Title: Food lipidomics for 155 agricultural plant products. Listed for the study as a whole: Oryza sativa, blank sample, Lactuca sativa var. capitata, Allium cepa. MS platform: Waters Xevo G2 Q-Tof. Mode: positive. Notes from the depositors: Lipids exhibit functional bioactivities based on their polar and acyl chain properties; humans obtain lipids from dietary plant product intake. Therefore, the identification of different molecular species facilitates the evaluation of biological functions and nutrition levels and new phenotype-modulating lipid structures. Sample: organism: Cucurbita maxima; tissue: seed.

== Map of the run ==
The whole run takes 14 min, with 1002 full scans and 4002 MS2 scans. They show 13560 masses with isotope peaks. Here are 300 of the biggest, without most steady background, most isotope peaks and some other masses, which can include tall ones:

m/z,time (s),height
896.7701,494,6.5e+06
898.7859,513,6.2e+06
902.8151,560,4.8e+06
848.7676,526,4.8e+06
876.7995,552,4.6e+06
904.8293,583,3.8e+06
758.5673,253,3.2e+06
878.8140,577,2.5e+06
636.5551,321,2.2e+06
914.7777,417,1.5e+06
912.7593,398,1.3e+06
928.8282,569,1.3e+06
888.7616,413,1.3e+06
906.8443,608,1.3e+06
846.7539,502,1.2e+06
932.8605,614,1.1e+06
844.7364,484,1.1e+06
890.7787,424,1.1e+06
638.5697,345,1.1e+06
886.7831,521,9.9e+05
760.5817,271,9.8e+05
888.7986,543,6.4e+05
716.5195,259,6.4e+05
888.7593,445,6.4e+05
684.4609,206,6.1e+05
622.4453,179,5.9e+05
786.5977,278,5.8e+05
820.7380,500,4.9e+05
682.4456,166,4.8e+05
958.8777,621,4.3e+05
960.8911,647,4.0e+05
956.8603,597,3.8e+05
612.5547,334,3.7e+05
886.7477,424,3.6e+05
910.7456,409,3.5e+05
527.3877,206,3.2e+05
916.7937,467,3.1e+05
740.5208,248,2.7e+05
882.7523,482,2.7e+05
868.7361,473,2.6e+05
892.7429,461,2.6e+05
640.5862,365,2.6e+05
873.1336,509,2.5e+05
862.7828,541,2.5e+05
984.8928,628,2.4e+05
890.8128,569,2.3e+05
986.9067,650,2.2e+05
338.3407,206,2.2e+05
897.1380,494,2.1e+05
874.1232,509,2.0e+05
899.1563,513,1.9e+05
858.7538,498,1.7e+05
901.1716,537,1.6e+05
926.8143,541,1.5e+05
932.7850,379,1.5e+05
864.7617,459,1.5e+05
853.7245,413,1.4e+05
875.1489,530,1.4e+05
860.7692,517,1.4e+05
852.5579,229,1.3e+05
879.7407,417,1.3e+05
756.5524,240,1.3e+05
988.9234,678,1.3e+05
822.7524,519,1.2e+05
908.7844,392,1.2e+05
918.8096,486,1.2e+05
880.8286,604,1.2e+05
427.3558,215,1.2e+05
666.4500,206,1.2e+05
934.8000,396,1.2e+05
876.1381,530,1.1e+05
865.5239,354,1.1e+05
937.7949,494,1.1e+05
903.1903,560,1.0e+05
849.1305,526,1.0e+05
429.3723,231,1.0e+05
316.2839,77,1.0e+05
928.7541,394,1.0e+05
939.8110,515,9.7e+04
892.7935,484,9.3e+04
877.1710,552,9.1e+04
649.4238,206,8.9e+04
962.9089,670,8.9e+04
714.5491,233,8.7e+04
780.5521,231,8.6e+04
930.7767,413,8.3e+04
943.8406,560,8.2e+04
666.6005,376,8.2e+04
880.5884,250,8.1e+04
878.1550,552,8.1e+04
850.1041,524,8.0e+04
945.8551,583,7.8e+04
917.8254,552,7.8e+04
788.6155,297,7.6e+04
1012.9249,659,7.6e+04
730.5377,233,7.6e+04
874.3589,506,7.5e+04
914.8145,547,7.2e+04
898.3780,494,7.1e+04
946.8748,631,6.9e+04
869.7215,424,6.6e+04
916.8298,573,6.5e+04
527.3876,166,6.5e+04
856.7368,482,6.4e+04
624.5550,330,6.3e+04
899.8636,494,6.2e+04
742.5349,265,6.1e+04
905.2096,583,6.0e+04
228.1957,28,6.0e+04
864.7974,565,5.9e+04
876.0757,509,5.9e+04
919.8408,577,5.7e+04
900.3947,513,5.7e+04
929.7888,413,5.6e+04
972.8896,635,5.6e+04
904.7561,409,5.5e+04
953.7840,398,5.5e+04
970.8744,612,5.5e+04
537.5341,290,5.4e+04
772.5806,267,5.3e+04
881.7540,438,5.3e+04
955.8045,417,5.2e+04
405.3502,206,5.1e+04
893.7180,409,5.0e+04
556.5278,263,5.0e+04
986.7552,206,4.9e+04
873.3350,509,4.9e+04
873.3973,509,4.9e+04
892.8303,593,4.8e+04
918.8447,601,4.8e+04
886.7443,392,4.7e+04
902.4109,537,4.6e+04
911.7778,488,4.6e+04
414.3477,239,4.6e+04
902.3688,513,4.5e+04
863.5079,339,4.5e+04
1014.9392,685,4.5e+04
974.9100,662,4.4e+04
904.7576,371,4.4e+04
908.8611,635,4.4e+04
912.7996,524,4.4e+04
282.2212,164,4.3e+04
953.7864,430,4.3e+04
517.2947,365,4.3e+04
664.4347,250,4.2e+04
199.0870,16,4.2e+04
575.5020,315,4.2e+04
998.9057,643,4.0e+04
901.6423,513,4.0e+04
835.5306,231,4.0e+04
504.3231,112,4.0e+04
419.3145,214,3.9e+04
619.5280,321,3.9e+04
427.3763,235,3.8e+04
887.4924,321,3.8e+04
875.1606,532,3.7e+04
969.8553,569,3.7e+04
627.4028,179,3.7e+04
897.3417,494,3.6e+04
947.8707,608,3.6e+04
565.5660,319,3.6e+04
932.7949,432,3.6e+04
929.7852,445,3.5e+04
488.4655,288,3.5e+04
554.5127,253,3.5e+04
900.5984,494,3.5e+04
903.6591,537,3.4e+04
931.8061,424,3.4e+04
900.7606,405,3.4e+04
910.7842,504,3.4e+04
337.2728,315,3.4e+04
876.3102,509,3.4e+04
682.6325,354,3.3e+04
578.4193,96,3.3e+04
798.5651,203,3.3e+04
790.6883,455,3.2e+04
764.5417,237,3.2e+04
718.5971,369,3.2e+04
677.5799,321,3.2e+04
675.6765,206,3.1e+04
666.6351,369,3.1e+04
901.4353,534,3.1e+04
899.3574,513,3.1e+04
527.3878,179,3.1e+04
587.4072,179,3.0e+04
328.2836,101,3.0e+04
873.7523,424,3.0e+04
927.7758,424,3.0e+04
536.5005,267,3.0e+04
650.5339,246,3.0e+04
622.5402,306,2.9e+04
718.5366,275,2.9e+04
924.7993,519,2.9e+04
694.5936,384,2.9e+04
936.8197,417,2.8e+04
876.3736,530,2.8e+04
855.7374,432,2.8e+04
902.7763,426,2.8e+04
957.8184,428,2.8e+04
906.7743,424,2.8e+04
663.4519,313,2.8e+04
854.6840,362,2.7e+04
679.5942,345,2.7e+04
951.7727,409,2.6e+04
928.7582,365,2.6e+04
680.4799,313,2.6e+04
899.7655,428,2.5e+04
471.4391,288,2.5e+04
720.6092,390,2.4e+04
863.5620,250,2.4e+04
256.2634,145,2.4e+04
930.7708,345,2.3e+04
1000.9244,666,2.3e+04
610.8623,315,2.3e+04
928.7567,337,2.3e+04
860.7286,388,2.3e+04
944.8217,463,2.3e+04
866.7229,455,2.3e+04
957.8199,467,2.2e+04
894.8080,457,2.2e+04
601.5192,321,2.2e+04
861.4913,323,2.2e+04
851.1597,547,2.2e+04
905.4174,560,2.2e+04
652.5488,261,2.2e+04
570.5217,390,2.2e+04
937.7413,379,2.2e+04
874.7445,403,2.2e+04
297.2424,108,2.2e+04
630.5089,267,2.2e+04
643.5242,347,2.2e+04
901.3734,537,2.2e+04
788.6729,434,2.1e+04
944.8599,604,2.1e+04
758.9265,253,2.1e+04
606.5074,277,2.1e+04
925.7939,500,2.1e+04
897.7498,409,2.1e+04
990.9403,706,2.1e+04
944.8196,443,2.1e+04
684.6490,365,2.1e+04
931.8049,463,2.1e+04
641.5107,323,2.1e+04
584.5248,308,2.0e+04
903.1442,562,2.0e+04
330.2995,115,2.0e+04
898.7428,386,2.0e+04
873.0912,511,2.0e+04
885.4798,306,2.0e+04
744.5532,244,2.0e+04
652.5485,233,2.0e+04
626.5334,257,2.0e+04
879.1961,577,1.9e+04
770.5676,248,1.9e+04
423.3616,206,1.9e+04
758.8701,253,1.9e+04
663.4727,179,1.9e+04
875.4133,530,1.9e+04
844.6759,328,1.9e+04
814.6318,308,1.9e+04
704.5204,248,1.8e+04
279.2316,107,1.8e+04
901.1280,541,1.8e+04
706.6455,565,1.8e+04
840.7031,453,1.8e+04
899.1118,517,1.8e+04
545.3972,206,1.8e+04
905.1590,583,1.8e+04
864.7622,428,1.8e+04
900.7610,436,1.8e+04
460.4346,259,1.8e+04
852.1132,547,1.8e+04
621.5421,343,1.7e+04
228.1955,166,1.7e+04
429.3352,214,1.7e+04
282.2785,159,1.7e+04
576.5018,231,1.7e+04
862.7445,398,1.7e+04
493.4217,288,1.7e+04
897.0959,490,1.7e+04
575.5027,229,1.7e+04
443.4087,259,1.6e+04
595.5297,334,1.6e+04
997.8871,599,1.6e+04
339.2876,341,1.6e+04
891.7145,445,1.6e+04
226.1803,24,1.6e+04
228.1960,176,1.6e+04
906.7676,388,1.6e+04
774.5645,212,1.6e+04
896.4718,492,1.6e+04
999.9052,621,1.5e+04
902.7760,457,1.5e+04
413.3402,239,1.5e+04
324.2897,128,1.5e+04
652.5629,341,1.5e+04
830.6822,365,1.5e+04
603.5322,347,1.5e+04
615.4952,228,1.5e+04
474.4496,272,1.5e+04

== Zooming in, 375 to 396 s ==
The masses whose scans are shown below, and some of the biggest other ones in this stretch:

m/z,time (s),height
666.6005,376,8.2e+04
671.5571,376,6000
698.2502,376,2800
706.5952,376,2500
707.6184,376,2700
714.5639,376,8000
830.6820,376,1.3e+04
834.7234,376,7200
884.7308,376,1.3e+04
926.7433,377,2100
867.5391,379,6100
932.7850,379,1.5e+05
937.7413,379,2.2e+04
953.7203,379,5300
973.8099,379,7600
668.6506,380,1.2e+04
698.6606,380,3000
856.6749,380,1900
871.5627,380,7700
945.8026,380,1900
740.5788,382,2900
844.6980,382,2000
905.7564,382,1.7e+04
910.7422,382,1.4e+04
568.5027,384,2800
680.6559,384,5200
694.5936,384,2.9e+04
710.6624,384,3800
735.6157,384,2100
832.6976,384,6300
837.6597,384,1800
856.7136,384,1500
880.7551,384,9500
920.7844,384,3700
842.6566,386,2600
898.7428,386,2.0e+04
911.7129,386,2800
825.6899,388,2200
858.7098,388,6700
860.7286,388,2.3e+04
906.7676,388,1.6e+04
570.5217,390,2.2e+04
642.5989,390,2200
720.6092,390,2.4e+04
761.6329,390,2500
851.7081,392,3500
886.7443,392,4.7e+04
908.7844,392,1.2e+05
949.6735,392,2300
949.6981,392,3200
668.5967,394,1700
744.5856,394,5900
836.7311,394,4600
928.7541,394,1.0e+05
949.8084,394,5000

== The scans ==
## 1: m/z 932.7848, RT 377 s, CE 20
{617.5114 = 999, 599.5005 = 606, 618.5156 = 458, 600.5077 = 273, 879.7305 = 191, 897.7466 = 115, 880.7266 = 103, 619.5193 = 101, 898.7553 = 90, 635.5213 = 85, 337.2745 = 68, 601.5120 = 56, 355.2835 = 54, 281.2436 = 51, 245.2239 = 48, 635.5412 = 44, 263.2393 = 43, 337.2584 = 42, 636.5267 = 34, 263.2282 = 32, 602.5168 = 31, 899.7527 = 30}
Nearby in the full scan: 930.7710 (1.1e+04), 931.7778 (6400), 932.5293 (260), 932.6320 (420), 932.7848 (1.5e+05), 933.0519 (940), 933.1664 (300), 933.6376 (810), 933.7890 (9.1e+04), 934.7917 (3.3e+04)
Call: C57H106NO8+; most likely C57H102O8 as [M+NH4]+. No structure assigned. (p = 0.90). Likely class: Glycerolipids.
Peaks: m/z 337.2584 C17H37O6+; m/z 337.2745 C21H37O3+; m/z 355.2835 C21H39O4+; m/z 599.5005 C39H67O4+; m/z 600.5077 C39H68O4+•; m/z 617.5114 C39H69O5+; m/z 635.5213 C39H71O6+; m/z 635.5412 C36H75O8+; m/z 898.7553 C56H100NO7+

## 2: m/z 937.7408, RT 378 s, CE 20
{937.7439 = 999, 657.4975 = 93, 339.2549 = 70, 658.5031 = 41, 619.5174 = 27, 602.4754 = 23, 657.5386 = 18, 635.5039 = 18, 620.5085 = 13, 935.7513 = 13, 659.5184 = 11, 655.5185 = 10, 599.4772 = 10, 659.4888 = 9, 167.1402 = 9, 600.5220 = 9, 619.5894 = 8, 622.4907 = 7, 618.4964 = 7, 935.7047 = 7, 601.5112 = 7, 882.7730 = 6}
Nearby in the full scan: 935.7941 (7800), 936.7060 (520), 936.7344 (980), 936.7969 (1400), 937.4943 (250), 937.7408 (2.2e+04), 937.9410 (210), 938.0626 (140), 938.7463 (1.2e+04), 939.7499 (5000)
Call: Elutes with scan 1, and together they fit one molecule, C57H102O8, as [M+NH4]+ there and [M+Na]+ here. So this ion is probably C57H102NaO8+.
Peaks: m/z 167.1402 C9H20NaO+; m/z 339.2549 C20H35O4+; m/z 619.5174 C35H71O8+; m/z 635.5039 C40H68NaO4+; m/z 655.5185 C38H71O8+; m/z 657.5386 C40H74NaO5+; m/z 659.5184 C39H72NaO6+; m/z 937.7439 C57H102NaO8+ (precursor)

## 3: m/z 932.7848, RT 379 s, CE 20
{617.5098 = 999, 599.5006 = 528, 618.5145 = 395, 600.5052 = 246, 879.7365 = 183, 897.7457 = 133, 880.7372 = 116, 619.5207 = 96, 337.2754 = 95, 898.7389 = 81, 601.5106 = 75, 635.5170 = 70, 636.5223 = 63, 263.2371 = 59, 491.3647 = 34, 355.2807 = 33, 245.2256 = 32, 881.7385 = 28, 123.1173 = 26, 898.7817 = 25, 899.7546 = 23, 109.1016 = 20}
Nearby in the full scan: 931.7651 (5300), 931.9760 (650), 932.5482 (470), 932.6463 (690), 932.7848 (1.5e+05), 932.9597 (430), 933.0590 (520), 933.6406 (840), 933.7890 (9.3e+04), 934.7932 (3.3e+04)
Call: C57H106NO8+; most likely C57H102O8 as [M+NH4]+. No structure assigned. (p = 0.92). Likely class: Glycerolipids.
Peaks: m/z 263.2371 C18H31O+; m/z 337.2754 C21H37O3+; m/z 599.5006 C39H67O4+; m/z 617.5098 C39H69O5+; m/z 636.5223 C38H70NO6+; m/z 880.7372 C56H98NO6+

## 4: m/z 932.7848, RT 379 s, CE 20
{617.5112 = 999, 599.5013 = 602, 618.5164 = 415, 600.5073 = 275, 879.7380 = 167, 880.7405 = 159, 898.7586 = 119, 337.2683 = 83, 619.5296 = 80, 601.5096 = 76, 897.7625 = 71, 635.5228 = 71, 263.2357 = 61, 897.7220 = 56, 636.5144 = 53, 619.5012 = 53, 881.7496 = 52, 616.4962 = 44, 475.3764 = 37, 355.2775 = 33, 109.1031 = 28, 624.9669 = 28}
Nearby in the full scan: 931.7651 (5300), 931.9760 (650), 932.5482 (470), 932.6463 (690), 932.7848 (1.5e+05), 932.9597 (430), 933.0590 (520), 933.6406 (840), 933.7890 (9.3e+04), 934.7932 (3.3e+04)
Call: C57H106NO8+; most likely C57H102O8 as [M+NH4]+. No structure assigned. (p = 0.91). Likely class: Glycerolipids.
Peaks: m/z 263.2357 C18H31O+; m/z 599.5013 C39H67O4+; m/z 616.4962 C38H66NO5+; m/z 617.5112 C39H69O5+; m/z 619.5296 C39H71O5+; m/z 635.5228 C39H71O6+; m/z 879.7380 C57H99O6+ (loss of 2 H2O + NH3); m/z 880.7405 C56H98NO6+; m/z 898.7586 C57H102O7+•

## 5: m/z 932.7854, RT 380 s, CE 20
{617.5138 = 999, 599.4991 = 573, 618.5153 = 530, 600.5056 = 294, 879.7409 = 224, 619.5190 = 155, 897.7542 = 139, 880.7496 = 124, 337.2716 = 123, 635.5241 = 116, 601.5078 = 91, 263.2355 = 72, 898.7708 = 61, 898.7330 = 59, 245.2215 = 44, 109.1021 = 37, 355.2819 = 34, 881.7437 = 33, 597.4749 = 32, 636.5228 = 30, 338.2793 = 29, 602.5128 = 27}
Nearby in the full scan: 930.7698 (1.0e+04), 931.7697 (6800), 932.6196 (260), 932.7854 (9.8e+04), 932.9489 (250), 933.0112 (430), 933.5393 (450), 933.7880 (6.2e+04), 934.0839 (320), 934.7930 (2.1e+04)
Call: C57H106NO8+; most likely C57H102O8 as [M+NH4]+. No structure assigned. (p = 0.91).
Peaks: m/z 263.2355 C18H31O+; m/z 337.2716 C21H37O3+; m/z 599.4991 C39H67O4+; m/z 617.5138 C39H69O5+; m/z 635.5241 C39H71O6+; m/z 879.7409 C57H99O6+ (loss of 2 H2O + NH3); m/z 880.7496 C57H100O6+•; m/z 897.7542 C57H101O7+ (loss of H2O + NH3)

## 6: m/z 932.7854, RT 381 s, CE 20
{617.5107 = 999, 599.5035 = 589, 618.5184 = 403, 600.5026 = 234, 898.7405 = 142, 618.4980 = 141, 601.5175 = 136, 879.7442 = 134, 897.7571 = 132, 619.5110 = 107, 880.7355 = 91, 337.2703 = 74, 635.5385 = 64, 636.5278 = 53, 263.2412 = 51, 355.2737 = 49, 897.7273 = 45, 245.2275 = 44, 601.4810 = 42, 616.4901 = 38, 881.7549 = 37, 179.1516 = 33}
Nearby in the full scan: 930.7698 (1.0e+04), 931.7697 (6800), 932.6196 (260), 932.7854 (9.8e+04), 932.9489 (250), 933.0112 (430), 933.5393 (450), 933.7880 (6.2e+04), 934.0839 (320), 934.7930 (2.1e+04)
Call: Ion formula C57H106NO8+; adduct and structure open. (p = 0.93). Likely class: Glycerolipids.
Peaks: m/z 245.2275 C18H29+; m/z 599.5035 C39H67O4+; m/z 600.5026 C38H66NO4+; m/z 601.4810 C38H65O5+; m/z 601.5175 C39H69O4+; m/z 617.5107 C39H69O5+; m/z 618.4980 C34H68NO8+; m/z 618.5184 C39H70O5+•; m/z 619.5110 C35H71O8+; m/z 879.7442 C57H99O6+ (loss of 2 H2O + NH3); m/z 880.7355 C56H98NO6+; m/z 897.7571 C57H101O7+ (loss of H2O + NH3)

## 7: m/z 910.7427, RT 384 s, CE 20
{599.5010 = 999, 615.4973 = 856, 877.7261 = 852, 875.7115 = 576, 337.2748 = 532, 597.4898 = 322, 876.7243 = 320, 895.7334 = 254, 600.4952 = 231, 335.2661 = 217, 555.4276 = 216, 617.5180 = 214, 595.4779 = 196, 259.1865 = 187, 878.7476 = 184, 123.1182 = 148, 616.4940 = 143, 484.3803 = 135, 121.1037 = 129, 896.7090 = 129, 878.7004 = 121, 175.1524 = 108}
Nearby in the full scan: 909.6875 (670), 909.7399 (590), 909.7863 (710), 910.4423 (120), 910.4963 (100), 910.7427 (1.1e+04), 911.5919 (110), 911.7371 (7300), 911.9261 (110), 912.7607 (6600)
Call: Best ion formula, uncertain: C57H100NO7+. (p = 0.77).
Peaks: m/z 337.2748 C21H37O3+; m/z 484.3803 C31H50NO3+; m/z 555.4276 C32H59O7+; m/z 595.4779 C35H65NO6+•; m/z 597.4898 C39H65O4+; m/z 599.5010 C39H67O4+; m/z 615.4973 C39H67O5+; m/z 616.4940 C38H66NO5+; m/z 875.7115 C57H95O6+ (loss of H2O + NH3); m/z 876.7243 C57H96O6+•; m/z 878.7004 C56H94O7+•

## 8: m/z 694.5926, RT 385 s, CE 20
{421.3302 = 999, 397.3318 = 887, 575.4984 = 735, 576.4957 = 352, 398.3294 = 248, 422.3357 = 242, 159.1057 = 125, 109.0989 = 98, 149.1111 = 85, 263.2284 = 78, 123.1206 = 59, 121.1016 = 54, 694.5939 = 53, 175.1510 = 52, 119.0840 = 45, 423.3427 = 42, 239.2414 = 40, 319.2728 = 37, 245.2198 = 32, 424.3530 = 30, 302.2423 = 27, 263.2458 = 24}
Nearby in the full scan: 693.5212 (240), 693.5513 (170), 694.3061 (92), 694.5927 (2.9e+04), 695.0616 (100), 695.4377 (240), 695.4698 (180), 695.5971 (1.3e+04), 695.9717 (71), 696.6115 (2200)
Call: Best ion formula, uncertain: C42H80NO6+. A better scan would help confirm this. (p = 0.85).
Peaks: m/z 121.1016 C9H13+; m/z 397.3318 C24H45O4+; m/z 398.3294 C23H44NO4+; m/z 421.3302 C26H45O4+; m/z 576.4957 C36H66NO4+; m/z 694.5939 C42H80NO6+ (precursor)

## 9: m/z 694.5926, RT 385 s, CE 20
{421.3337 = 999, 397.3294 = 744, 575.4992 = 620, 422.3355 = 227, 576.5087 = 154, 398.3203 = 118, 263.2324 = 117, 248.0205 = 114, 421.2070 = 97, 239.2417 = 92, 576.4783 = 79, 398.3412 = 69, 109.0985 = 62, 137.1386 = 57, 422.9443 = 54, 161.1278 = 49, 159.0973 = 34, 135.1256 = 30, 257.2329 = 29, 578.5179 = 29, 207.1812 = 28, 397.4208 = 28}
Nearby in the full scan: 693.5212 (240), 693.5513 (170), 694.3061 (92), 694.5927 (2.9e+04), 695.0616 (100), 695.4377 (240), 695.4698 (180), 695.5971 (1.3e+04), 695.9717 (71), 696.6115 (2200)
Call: C42H80NO6+; most likely C42H76O6 as [M+NH4]+. No structure assigned. (p = 0.92). Likely class: Glycerolipids.
Peaks: m/z 397.3294 C24H45O4+; m/z 421.3337 C26H45O4+; m/z 575.4992 C37H67O4+; m/z 576.5087 C37H68O4+•

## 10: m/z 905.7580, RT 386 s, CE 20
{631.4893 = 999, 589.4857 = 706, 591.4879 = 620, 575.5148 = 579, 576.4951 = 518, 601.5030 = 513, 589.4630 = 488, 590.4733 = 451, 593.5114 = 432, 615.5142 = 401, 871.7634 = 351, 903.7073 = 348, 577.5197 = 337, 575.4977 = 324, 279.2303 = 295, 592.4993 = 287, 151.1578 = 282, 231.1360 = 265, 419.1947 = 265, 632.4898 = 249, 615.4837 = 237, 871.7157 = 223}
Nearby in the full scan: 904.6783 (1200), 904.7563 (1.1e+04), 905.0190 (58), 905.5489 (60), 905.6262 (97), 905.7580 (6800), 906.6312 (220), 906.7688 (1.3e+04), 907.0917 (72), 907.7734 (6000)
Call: Best ion formula, uncertain: C55H102NO8+. What was isolated is the M+1 isotope of that ion. (p = 0.63)

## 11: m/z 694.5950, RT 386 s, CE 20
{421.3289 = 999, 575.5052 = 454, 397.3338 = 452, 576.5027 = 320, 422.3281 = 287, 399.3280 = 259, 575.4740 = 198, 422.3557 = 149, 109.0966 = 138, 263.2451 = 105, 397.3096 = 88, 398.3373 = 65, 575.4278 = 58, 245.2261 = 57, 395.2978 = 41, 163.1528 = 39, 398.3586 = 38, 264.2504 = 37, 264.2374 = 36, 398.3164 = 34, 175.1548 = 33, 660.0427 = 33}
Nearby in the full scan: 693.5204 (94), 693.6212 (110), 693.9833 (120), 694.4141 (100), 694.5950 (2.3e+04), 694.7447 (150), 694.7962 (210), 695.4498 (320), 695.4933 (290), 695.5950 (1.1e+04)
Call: Best ion formula, uncertain: C42H80NO6+. (p = 0.85).
Peaks: m/z 245.2261 C18H29+; m/z 397.3338 C24H45O4+; m/z 421.3289 C26H45O4+; m/z 422.3281 C25H44NO4+; m/z 575.5052 C37H67O4+; m/z 576.5027 C36H66NO4+

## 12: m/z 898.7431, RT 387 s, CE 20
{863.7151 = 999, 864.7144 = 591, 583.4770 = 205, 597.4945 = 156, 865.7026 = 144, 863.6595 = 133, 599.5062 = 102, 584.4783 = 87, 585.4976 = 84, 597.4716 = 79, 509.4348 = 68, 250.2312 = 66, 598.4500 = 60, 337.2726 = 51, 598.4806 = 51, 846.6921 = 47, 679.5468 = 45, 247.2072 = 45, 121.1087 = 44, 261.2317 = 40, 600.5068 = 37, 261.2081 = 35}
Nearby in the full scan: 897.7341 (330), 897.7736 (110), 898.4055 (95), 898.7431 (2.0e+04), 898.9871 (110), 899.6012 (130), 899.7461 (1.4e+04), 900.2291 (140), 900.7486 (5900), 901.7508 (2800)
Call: Ion formula C56H100NO7+; adduct and structure open. (p = 0.97). Likely class: Glycerolipids.
Peaks: m/z 247.2072 C17H27O+; m/z 337.2726 C21H37O3+; m/z 509.4348 C35H57O2+; m/z 597.4716 C35H65O7+; m/z 598.4500 C37H60NO5+; m/z 598.4806 C38H64NO4+; m/z 599.5062 C39H67O4+; m/z 679.5468 C41H75O7+; m/z 846.6921 C55H92NO5+; m/z 863.7151 C56H95O6+ (loss of H2O + NH3); m/z 864.7144 C56H96O6+•

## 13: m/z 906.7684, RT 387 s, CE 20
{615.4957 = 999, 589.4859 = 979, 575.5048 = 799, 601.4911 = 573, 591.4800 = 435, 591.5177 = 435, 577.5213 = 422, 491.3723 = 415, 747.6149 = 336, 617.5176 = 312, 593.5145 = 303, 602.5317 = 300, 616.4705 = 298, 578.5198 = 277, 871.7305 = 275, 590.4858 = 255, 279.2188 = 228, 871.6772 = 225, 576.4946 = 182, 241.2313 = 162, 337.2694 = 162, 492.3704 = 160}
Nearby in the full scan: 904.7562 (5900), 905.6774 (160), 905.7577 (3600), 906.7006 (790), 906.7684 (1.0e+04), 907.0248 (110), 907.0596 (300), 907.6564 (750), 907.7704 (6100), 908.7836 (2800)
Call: Ion formula C55H104NO8+; adduct and structure open. (p = 0.93). Likely class: Glycerolipids. A better scan would help confirm this.
Peaks: m/z 279.2188 C17H29NO2+•; m/z 491.3723 C30H51O5+; m/z 492.3704 C29H50NO5+; m/z 575.5048 C37H67O4+; m/z 577.5213 C37H69O4+; m/z 589.4859 C37H65O5+; m/z 591.4800 C33H67O8+; m/z 591.5177 C34H71O7+; m/z 593.5145 C37H69O5+; m/z 602.5317 C35H72NO6+; m/z 617.5176 C39H69O5+; m/z 747.6149 C46H83O7+

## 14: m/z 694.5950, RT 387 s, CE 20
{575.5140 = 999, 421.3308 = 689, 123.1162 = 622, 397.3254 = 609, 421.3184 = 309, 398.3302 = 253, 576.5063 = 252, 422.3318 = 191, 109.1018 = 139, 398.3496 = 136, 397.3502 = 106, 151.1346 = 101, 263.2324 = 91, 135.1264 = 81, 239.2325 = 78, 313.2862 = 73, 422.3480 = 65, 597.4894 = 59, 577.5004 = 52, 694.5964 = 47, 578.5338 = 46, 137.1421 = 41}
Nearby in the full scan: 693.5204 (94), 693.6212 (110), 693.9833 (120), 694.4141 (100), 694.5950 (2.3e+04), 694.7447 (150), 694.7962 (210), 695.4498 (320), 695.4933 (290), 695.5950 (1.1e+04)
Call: Best ion formula, uncertain: C42H80NO6+. (p = 0.86).
Peaks: m/z 109.1018 C8H13+; m/z 123.1162 C9H15+; m/z 421.3184 C25H43NO4+•; m/z 421.3308 C26H45O4+; m/z 422.3480 C22H48NO6+; m/z 577.5004 C40H65O2+; m/z 578.5338 C40H68NO+; m/z 694.5964 C42H80NO6+ (precursor)

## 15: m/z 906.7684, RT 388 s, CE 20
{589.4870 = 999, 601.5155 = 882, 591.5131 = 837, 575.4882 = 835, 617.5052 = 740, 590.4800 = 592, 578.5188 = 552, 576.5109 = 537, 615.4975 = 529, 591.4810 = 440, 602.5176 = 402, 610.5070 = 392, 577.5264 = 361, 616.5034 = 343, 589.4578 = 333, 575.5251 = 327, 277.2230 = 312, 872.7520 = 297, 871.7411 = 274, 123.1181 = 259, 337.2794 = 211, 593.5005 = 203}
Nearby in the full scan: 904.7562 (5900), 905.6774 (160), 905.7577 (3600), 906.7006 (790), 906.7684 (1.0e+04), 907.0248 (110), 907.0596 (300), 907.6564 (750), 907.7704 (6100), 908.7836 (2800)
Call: Ion formula C55H104NO8+; adduct and structure open. (p = 0.93). Likely class: Glycerolipids. A better scan would help confirm this.
Peaks: m/z 123.1181 C9H15+; m/z 575.4882 C33H67O7+; m/z 575.5251 C34H71O6+; m/z 576.5109 C37H68O4+•; m/z 578.5188 C36H68NO4+; m/z 589.4870 C37H65O5+; m/z 590.4800 C36H64NO5+; m/z 591.4810 C33H67O8+; m/z 593.5005 C33H69O8+; m/z 601.5155 C39H69O4+; m/z 610.5070 C36H68NO6+; m/z 616.5034 C39H68O5+•; m/z 617.5052 C38H67NO5+•; m/z 871.7411 C55H99O7+ (loss of H2O + NH3); m/z 872.7520 C55H100O7+•

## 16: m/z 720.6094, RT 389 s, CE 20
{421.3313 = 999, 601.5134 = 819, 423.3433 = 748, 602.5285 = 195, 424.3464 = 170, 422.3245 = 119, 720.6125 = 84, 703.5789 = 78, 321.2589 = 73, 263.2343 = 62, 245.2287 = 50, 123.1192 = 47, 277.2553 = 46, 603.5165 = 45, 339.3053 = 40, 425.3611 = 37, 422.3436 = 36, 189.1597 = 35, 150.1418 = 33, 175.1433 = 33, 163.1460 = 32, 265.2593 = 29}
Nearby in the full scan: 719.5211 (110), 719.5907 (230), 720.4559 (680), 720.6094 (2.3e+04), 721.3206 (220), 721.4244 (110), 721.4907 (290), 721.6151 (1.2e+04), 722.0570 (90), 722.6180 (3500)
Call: Best ion formula, uncertain: C44H82NO6+. A better scan would help confirm this.

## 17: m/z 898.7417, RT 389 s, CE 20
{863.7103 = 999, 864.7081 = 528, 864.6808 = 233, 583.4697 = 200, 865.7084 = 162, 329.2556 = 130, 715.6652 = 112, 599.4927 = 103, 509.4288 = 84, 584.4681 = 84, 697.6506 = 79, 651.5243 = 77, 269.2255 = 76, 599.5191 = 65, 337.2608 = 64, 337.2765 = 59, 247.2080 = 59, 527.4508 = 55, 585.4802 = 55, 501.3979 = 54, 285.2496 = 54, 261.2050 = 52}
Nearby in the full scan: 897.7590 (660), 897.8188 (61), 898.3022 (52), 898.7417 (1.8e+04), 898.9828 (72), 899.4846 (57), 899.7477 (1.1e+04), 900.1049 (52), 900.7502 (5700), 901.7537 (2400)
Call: Ion formula C56H100NO7+; adduct and structure open. (p = 0.95). Likely class: Glycerolipids. A better scan would help confirm this.
Peaks: m/z 261.2050 C14H29O4+; m/z 269.2255 C20H29+; m/z 583.4697 C38H63O4+; m/z 584.4681 C37H62NO4+; m/z 697.6506 C47H85O3+; m/z 715.6652 C47H87O4+; m/z 863.7103 C56H95O6+ (loss of H2O + NH3); m/z 864.7081 C55H94NO6+

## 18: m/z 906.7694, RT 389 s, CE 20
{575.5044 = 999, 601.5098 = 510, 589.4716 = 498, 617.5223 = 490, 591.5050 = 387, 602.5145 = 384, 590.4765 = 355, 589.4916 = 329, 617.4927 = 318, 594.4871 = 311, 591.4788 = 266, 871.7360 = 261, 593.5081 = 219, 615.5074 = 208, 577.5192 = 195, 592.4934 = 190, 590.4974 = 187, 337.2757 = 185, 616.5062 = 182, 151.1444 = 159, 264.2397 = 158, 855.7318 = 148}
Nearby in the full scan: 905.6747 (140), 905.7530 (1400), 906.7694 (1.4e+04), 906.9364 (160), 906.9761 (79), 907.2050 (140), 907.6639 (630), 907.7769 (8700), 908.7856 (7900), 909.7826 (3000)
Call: Best ion formula, uncertain: C55H104NO8+. A better scan would help confirm this. (p = 0.76).
Peaks: m/z 337.2757 C21H37O3+; m/z 575.5044 C37H67O4+; m/z 577.5192 C37H69O4+; m/z 590.4765 C36H64NO5+; m/z 590.4974 C33H68NO7+; m/z 591.4788 C33H67O8+; m/z 592.4934 C36H66NO5+; m/z 594.4871 C36H66O6+•; m/z 601.5098 C38H67NO4+•; m/z 602.5145 C38H68NO4+; m/z 616.5062 C39H68O5+•; m/z 855.7318 C54H97NO6+•; m/z 871.7360 C55H99O7+ (loss of H2O + NH3)

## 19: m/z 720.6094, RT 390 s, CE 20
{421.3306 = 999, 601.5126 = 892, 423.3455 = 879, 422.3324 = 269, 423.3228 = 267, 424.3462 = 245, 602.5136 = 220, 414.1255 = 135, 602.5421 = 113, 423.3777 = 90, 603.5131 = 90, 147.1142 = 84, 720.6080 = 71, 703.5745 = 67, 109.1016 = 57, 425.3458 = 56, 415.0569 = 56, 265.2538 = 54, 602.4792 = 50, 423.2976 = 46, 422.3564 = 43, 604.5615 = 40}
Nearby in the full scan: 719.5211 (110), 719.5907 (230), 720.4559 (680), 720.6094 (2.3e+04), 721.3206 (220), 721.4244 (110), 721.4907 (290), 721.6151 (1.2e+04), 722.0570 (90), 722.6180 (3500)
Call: C44H82NO6+; most likely C44H78O6 as [M+NH4]+. No structure assigned.

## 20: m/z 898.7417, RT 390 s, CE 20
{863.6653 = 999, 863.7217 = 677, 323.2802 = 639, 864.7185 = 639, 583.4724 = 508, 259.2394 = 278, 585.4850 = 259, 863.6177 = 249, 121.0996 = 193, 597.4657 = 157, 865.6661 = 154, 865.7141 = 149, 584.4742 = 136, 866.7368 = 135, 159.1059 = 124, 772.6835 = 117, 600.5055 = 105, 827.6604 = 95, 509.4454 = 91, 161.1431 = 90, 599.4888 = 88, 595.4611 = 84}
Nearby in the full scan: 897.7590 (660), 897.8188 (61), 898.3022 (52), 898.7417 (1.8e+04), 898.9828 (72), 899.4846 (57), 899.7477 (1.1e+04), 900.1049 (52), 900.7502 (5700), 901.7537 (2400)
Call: Ion formula C56H100NO7+; adduct and structure open. A better scan would help confirm this.

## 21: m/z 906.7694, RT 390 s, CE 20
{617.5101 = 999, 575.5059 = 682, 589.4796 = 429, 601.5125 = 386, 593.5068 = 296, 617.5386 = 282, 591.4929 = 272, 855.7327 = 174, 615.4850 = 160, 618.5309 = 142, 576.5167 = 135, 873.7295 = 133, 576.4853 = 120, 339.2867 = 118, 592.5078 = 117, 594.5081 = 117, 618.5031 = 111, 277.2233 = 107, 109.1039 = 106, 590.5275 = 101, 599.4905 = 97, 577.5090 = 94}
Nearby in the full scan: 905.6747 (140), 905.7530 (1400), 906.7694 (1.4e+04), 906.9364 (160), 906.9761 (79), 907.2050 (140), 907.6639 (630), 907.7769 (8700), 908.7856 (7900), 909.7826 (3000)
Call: Best ion formula, uncertain: C55H104NO8+. A better scan would help confirm this. (p = 0.76).
Peaks: m/z 575.5059 C37H67O4+; m/z 576.4853 C32H66NO7+; m/z 576.5167 C33H70NO6+; m/z 589.4796 C37H65O5+; m/z 590.5275 C38H70O4+•; m/z 592.5078 C37H68O5+•; m/z 599.4905 C35H67O7+; m/z 615.4850 C35H67O8+; m/z 617.5101 C39H69O5+; m/z 618.5309 C35H72NO7+; m/z 855.7327 C54H97NO6+•

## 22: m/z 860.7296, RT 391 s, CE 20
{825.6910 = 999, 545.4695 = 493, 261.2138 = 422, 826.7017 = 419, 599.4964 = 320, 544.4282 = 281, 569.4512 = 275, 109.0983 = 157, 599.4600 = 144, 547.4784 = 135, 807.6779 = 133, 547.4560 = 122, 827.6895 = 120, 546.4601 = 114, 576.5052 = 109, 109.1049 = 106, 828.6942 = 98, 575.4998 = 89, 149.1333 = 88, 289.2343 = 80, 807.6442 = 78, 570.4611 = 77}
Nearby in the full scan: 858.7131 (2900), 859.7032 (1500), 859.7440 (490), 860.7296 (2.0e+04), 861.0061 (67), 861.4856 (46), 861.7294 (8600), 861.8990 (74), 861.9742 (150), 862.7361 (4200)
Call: Losses from the precursor: H2O + NH3 to 825.6910. Fragments with one fitting formula: 149.1333 C11H17+.

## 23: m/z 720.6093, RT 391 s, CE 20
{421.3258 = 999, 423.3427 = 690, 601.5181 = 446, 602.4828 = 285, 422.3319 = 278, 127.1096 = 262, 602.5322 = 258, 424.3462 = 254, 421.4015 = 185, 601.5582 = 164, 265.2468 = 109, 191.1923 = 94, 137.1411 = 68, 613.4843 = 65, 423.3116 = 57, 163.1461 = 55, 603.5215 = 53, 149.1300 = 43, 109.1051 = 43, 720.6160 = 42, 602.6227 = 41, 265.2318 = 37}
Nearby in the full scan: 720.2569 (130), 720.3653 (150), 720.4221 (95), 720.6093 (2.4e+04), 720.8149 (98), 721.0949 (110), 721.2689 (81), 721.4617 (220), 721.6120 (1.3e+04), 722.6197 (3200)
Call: Best ion formula, uncertain: C44H82NO6+. A better scan would help confirm this.

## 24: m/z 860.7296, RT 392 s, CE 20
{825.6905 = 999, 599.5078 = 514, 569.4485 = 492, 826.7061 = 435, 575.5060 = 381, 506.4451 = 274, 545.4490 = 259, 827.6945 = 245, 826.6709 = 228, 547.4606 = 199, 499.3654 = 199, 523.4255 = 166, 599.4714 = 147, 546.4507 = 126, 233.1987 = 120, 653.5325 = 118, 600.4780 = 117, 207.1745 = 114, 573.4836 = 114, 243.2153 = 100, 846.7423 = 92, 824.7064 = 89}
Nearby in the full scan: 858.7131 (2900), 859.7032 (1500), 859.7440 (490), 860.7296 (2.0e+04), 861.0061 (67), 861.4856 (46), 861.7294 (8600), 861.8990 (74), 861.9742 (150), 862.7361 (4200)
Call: Losses from the precursor: H2O + NH3 to 825.6905.

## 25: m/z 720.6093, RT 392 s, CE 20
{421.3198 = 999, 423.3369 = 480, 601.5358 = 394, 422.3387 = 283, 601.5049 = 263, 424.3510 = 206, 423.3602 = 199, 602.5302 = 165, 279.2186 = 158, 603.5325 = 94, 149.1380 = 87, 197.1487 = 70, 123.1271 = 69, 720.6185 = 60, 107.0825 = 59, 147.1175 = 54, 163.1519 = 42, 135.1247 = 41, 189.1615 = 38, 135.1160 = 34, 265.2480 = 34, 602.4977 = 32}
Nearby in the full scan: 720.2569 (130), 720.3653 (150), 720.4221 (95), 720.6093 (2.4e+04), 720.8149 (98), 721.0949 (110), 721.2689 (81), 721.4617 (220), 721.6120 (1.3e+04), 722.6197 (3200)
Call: Best ion formula, uncertain: C44H82NO6+. A better scan would help confirm this. (p = 0.72).
Peaks: m/z 147.1175 C11H15+; m/z 421.3198 C25H43NO4+•; m/z 422.3387 C26H46O4+•; m/z 423.3369 C25H45NO4+•; m/z 601.5049 C38H67NO4+•; m/z 602.5302 C42H68NO+; m/z 603.5325 C39H71O4+; m/z 720.6185 C44H82NO6+ (precursor)

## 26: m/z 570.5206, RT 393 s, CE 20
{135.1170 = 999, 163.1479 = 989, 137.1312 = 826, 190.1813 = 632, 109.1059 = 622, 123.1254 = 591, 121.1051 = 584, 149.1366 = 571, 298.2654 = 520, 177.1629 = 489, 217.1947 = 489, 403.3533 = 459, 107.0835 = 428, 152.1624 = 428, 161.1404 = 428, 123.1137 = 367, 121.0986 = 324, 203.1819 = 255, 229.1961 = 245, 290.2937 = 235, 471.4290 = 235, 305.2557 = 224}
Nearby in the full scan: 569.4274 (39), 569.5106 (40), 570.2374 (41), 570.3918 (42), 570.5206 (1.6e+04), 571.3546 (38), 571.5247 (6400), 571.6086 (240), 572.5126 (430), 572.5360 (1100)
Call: Best ion formula, uncertain: C38H68NO2+.

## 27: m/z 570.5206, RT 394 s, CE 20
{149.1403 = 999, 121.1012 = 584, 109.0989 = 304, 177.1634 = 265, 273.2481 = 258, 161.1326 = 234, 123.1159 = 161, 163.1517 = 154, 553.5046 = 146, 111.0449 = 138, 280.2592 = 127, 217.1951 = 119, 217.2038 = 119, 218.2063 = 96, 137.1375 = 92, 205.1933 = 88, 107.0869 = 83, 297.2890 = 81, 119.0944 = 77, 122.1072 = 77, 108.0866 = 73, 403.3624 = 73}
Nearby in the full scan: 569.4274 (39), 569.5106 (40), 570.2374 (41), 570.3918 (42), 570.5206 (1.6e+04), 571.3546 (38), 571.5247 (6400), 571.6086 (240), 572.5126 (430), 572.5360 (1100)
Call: Fragments with one fitting formula: 161.1326 C12H17+, 149.1403 C5H17N4O+, 121.1012 C9H13+, 111.0449 C6H7O2+.

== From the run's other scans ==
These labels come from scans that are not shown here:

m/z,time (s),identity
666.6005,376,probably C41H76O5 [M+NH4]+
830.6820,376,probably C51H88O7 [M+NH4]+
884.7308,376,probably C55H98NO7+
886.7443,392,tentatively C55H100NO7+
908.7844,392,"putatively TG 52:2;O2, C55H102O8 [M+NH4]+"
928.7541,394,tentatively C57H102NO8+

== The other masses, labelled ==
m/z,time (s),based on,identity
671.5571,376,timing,probably [M+Na]+ of the molecule that gives 666.6005 (C41H76O5)
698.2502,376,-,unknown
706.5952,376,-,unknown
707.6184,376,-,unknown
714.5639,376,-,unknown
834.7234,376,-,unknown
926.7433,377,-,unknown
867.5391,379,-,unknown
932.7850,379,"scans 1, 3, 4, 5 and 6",probably C57H102O8 [M+NH4]+
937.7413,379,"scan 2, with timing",probably [M+Na]+ of the molecule that gives 932.7850 (C57H102O8)
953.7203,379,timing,probably [M+K]+ of the molecule that gives 932.7850 (C57H102O8)
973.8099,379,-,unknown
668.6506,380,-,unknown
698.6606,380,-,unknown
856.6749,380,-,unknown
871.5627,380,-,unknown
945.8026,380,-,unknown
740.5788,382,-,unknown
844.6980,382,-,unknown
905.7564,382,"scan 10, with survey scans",probably an isotope peak of 904.7534
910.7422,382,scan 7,tentatively C57H100NO7+
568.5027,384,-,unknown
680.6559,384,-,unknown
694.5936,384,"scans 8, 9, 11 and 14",probably C42H76O6 [M+NH4]+
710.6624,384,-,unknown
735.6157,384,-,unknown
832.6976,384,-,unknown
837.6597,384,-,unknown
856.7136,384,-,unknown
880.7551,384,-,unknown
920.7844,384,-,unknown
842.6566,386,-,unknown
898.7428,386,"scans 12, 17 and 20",C56H100NO7+
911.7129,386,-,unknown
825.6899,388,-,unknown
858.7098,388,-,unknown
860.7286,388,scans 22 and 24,unknown
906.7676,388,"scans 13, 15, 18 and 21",probably C55H104NO8+
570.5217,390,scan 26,tentatively C38H68NO2+
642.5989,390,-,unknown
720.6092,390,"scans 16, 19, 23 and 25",probably C44H78O6 [M+NH4]+
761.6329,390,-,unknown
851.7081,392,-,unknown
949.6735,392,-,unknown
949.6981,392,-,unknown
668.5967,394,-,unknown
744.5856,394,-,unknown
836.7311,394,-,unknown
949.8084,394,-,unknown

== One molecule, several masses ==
- At 376 s, 2 masses probably come from one molecule, C41H76O5: 666.6005 [M+NH4]+ and 671.5571 [M+Na]+.
- At 379 s, 3 masses probably come from one molecule, C57H102O8: 932.7850 [M+NH4]+, 937.7413 [M+Na]+ and 953.7203 [M+K]+.